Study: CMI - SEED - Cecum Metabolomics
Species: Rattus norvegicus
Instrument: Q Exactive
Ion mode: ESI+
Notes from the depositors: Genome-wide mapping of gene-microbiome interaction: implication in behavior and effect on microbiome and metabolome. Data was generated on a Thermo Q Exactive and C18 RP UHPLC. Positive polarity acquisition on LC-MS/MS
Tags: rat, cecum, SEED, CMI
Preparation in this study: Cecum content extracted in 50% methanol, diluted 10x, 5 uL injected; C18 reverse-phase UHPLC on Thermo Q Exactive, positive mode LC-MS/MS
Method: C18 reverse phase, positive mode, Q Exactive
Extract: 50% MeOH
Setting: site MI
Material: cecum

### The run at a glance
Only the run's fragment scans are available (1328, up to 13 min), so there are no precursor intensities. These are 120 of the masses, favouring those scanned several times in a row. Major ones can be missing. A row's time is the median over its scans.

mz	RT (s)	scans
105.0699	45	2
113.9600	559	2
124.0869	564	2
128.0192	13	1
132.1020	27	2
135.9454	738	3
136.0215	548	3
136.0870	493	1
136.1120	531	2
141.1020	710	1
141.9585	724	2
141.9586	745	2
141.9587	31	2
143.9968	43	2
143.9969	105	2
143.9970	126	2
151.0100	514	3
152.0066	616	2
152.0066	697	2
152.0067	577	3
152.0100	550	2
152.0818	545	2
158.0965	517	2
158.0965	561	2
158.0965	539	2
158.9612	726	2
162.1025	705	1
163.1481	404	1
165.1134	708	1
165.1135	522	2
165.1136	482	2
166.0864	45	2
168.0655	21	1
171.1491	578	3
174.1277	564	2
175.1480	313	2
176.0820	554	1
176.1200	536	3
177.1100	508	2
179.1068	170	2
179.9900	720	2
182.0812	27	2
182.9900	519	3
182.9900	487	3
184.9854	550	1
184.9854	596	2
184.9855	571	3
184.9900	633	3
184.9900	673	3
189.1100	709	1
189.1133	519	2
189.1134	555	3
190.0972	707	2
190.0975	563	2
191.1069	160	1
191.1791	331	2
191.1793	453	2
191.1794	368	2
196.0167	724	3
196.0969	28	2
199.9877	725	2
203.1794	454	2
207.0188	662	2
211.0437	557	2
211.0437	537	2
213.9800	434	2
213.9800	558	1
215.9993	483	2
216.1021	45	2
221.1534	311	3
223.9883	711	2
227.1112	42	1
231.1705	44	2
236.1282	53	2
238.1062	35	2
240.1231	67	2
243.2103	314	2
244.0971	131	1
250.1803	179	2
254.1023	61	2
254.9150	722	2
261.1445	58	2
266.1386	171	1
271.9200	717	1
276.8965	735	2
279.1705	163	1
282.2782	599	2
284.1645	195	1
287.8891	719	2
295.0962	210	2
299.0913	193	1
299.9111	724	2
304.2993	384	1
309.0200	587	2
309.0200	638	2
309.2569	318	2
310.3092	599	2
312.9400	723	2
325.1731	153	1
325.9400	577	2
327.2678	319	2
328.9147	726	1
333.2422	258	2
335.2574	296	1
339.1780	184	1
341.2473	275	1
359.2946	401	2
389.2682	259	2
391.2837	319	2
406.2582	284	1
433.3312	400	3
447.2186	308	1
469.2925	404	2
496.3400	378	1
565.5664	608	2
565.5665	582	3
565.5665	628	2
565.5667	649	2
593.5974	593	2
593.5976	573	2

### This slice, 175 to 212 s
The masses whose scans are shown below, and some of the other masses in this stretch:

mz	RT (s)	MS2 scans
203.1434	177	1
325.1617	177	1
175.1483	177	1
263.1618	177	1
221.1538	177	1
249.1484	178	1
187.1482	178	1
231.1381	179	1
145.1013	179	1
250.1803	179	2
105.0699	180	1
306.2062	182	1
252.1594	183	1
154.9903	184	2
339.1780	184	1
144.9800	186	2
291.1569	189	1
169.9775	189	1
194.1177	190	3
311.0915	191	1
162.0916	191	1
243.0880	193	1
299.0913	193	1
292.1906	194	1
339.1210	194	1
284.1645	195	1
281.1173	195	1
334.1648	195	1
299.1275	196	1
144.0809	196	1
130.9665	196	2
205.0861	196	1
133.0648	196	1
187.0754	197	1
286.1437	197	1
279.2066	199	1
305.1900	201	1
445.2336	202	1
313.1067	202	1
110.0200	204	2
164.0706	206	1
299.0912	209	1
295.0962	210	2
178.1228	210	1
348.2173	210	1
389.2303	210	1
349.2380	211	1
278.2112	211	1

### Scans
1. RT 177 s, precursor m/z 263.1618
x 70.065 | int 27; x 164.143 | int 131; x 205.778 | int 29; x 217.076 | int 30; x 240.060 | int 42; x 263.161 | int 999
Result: Fragments with one fitting formula: 70.065 C4H8N+.

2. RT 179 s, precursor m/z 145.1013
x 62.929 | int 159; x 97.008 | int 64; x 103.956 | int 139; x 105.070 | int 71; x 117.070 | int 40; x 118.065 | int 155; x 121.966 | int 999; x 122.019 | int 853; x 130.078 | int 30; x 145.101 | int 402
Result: Composition C11H13+; not identified further. A better scan would help confirm this. Much of the strong signal is not assigned to this ion.

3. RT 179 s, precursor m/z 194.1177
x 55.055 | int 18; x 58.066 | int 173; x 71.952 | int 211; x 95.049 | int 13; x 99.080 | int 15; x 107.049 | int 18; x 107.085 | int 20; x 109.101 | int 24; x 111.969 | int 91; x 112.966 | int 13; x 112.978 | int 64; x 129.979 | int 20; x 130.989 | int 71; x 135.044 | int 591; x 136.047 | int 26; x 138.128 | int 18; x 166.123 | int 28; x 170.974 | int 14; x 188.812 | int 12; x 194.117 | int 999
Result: Ion C11H16NO2+, likely [M]+ of C11H16NO2; structure open. (p = 0.81).
Assigned peaks:
- 58.066 C3H8N+
- 109.101 C8H13+
- 135.044 C8H7O2+
- 166.123 C10H16NO+
- 194.117 C11H16NO2+ (precursor)
Candidates for C11H16NO2 [M]+, with the chance of each:
- (4-carboxyphenyl)methyl-trimethylazanium, C[N+](C)(C)Cc1ccc(C(=O)O)cc1 (48%)
- (3-carboxyphenyl)methyl-trimethylazanium, C[N+](C)(C)Cc1cccc(C(=O)O)c1 (3%)
- none of these (49%)

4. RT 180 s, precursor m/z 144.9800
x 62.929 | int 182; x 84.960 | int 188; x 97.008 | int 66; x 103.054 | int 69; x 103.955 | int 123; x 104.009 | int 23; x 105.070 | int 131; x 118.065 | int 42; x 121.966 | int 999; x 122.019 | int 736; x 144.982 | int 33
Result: Likely inorganic or metal-containing ion. (p = 0.80)

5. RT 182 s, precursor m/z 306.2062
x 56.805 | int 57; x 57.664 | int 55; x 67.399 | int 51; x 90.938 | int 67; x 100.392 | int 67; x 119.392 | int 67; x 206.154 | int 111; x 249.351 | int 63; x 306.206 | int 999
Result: Composition C18H28NO3+; not identified further. A better scan would help confirm this.

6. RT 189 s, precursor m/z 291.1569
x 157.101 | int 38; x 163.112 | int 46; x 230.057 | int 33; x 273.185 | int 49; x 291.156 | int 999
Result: Ion formula probably C15H24NaO4+. (p = 0.65).
Assigned peaks:
- 157.101 C12H13+
- 163.112 C11H15O+
- 291.156 C15H24NaO4+ (precursor)

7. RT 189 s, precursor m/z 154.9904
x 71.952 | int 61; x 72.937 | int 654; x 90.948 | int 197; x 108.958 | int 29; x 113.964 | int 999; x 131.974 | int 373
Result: Likely inorganic or metal-containing ion. (p = 0.80)

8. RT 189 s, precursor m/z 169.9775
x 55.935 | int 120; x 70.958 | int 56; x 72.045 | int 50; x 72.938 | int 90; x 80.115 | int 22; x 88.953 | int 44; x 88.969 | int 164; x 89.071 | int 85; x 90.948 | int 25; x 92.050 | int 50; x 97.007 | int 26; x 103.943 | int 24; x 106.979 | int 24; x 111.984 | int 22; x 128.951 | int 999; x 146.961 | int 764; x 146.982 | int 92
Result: Likely inorganic or metal-containing ion. (p = 0.80)

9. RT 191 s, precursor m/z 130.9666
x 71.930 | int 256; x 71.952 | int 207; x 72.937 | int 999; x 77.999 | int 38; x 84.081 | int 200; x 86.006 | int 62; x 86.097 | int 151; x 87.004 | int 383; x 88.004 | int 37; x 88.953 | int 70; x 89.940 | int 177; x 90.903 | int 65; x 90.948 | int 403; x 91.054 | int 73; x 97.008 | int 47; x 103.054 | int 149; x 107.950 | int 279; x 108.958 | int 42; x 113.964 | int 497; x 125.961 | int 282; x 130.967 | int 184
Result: Likely inorganic or metal-containing ion. (p = 0.80)

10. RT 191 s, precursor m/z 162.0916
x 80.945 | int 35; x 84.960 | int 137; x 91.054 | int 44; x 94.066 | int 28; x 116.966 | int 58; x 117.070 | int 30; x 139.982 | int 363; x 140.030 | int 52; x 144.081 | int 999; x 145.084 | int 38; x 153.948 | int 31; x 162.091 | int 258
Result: Likely Indole-3-ethanol, OCCc1c[nH]c2ccccc12 (C10H11NO, [M+H]+). (p = 0.73). Likely class: Indoles and derivatives.
Assigned peaks:
- 91.054 C7H7+
- 144.081 C10H10N+
- 162.091 C10H12NO+ (precursor)
Candidates for C10H11NO [M+H]+, with the chance of each:
- Indole-3-ethanol, OCCc1c[nH]c2ccccc12 (73%)
- none of these (27%)

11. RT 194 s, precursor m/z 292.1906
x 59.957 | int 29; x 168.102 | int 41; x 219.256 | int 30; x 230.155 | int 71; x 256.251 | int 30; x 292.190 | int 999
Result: Ion C17H26NO3+, likely [M+H]+ of C17H25NO3; structure open. (p = 0.77).
Assigned peaks:
- 168.102 C9H14NO2+
- 230.155 C15H20NO+
- 292.190 C17H26NO3+ (precursor)

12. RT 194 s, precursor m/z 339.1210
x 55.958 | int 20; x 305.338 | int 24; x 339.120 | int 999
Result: Composition C18H20NaO5+; not identified further. Another ion of the same compound would help confirm this.

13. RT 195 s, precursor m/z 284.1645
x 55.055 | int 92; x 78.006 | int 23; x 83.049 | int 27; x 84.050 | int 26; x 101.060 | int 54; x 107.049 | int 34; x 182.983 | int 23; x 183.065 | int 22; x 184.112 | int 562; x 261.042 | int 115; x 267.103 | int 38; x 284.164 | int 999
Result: Ion C18H22NO2+, likely [M]+ of C18H22NO2; structure open. (p = 0.82).
Assigned peaks:
- 55.055 C4H7+
- 83.049 C5H7O+
- 101.060 C5H9O2+
- 107.049 C7H7O+
- 184.112 C13H14N+
- 284.164 C18H22NO2+ (precursor)
Candidates for C18H22NO2 [M]+, with the chance of each:
- Cc1cc(-c2ccccc2)cc(C)[n+]1CCCCC(=O)O (in silico) (15%)
- none of these (85%)

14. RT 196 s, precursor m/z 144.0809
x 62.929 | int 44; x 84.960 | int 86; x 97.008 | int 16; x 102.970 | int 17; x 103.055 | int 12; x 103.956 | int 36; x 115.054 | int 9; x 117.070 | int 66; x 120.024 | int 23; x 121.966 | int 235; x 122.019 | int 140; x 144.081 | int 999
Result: Likely inorganic or metal-containing ion. A better scan would help confirm this. (p = 0.78)

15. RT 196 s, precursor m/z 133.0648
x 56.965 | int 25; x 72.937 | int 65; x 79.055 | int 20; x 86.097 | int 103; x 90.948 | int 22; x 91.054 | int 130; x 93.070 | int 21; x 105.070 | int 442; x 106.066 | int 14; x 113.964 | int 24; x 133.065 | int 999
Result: Mass differences fit CO to 105.070, C2H2O to 91.054. Fragments with one fitting formula: 105.070 C8H9+, 91.054 C7H7+, 86.097 C5H12N+.

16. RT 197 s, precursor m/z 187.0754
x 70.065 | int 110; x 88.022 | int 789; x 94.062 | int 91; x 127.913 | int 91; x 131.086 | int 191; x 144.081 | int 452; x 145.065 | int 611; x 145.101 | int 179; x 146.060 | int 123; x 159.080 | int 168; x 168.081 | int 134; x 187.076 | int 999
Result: Mass differences fit CO to 159.080, C2H2O to 145.065. Fragments with one fitting formula: 131.086 C10H11+, 70.065 C4H8N+.

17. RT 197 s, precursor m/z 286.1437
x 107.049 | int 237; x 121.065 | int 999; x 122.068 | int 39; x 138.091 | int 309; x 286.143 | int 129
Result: Likely 3-(4-hydroxyphenyl)-N-[2-(4-hydroxyphenyl)ethyl]propanamide, O=C(CCc1ccc(O)cc1)NCCc1ccc(O)cc1 (C17H19NO3, [M+H]+). (p = 0.72). Likely class: Phenols.
Assigned peaks:
- 107.049 C7H7O+ hydroxybenzyl
- 121.065 C8H9O+ (*CCc1ccc(O)cc1)
- 138.091 C8H12NO+ (*NCCc1ccc(O)cc1)
- 286.143 C17H20NO3+ (precursor)
Candidates for C17H19NO3 [M+H]+, with the chance of each:
- 3-(4-hydroxyphenyl)-N-[2-(4-hydroxyphenyl)ethyl]propanamide, O=C(CCc1ccc(O)cc1)NCCc1ccc(O)cc1 (72%)
- none of these (28%)

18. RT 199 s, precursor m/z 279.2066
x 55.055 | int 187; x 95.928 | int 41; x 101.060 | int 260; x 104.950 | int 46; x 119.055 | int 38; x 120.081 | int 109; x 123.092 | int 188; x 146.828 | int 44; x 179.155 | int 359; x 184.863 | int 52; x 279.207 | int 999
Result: Ion formula probably C16H27N2O2+. (p = 0.87).
Assigned peaks:
- 55.055 C4H7+
- 101.060 C5H9O2+
- 120.081 C8H10N+
- 123.092 C7H11N2+
- 179.155 C11H19N2+
- 279.207 C16H27N2O2+ (precursor)

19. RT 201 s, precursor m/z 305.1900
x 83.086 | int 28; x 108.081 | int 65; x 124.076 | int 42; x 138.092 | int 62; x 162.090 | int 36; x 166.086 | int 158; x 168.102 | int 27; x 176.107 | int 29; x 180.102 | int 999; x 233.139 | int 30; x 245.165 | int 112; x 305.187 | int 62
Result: Unassigned.

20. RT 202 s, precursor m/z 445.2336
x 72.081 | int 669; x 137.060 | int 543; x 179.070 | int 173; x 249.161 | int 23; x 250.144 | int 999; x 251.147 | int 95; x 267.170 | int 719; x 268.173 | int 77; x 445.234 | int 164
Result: Tentatively JBIR-94, COc1cc(CCC(=O)NCCCCNC(=O)CCc2ccc(O)c(OC)c2)ccc1O (C24H32N2O6, [M+H]+). (p = 0.70).
Assigned peaks:
- 72.081 C4H10N+
- 137.060 C8H9O2+
- 179.070 C10H11O3+
- 250.144 C14H20NO3+
- 267.170 C14H23N2O3+
- 445.234 C24H33N2O6+ (precursor)
Candidates for C24H32N2O6 [M+H]+, with the chance of each:
- JBIR-94, COc1cc(CCC(=O)NCCCCNC(=O)CCc2ccc(O)c(OC)c2)ccc1O (70%)
- none of these (30%)

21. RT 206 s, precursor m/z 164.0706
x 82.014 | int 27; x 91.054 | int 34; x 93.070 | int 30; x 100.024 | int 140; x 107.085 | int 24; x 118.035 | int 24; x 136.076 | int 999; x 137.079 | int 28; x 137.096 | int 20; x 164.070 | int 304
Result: Composition C9H10NO2+; not identified further. A better scan would help confirm this. (p = 0.98).
Assigned peaks:
- 136.076 C8H10NO+
- 164.070 C9H10NO2+ (precursor)
Candidates for C9H11NO3 [M+H-H2O]+, with the chance of each:
- Tyrosine, NC(Cc1ccc(O)cc1)C(=O)O (27%)
- none of these (73%)

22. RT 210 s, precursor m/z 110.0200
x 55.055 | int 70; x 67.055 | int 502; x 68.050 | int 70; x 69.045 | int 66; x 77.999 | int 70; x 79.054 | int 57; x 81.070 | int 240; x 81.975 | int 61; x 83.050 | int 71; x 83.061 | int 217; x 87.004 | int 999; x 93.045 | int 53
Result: Likely inorganic or metal-containing ion. A better scan would help confirm this. (p = 0.90)

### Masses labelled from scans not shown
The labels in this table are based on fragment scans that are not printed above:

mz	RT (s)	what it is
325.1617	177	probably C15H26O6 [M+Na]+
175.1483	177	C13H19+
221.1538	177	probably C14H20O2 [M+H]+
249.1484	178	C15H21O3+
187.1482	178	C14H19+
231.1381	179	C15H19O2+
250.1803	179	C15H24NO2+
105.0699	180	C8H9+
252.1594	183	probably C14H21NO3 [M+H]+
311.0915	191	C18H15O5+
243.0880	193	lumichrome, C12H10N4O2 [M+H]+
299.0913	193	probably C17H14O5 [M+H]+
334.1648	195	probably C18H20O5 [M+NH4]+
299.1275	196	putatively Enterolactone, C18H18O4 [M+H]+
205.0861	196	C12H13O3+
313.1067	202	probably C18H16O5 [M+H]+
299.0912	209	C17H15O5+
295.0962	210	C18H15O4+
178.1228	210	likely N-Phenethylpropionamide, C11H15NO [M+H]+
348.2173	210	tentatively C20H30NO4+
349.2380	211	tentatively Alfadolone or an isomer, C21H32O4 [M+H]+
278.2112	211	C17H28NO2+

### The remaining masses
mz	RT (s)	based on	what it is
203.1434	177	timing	probably [M+H-H2O]+ of the molecule that gives 221.1538 (C14H20O2)
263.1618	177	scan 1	unassigned
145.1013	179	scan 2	probably C11H13+ (the spectrum may be mixed)
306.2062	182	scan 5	probably C18H28NO3+
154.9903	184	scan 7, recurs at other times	probably an inorganic or metal-containing ion (perhaps background, or a peak's tail)
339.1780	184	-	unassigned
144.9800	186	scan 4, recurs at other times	probably an inorganic or metal-containing ion (perhaps background, or a peak's tail)
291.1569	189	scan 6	tentatively C15H24NaO4+
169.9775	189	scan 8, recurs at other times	probably an inorganic or metal-containing ion (perhaps background, or a peak's tail)
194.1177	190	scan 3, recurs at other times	probably C11H16NO2 [M]+ (perhaps background, or a peak's tail)
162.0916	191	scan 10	likely Indole-3-ethanol, C10H11NO [M+H]+
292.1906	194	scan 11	probably C17H25NO3 [M+H]+
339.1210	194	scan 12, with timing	probably [M+Na]+ of the molecule that gives 334.1648 (C18H20O5)
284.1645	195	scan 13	probably C18H22NO2 [M]+
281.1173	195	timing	probably [M+H-H2O]+ of the molecule that gives 299.1275 (putatively Enterolactone)
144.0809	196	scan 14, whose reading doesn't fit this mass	unassigned
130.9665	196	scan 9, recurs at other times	probably an inorganic or metal-containing ion (perhaps background, or a peak's tail)
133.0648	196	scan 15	unassigned
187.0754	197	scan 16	unassigned
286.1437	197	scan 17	likely 3-(4-hydroxyphenyl)-N-[2-(4-hydroxyphenyl)ethyl]propanamide, C17H19NO3 [M+H]+
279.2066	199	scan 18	tentatively C16H27N2O2+
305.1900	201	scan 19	unassigned
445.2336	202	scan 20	tentatively JBIR-94, C24H32N2O6 [M+H]+
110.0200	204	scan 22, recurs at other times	probably an inorganic or metal-containing ion (perhaps background, or a peak's tail)
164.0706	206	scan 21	probably C9H10NO2+
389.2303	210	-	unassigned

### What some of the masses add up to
- At 177 s, 2 masses probably come from one molecule, C14H20O2: 221.1538 [M+H]+ and 203.1434 [M+H-H2O]+.
- At 195 s, 2 masses probably come from one molecule, C18H20O5: 334.1648 [M+NH4]+ and 339.1210 [M+Na]+.
- At 196 s, 2 masses probably come from one molecule, putatively Enterolactone (C18H18O4): 299.1275 [M+H]+ and 281.1173 [M+H-H2O]+.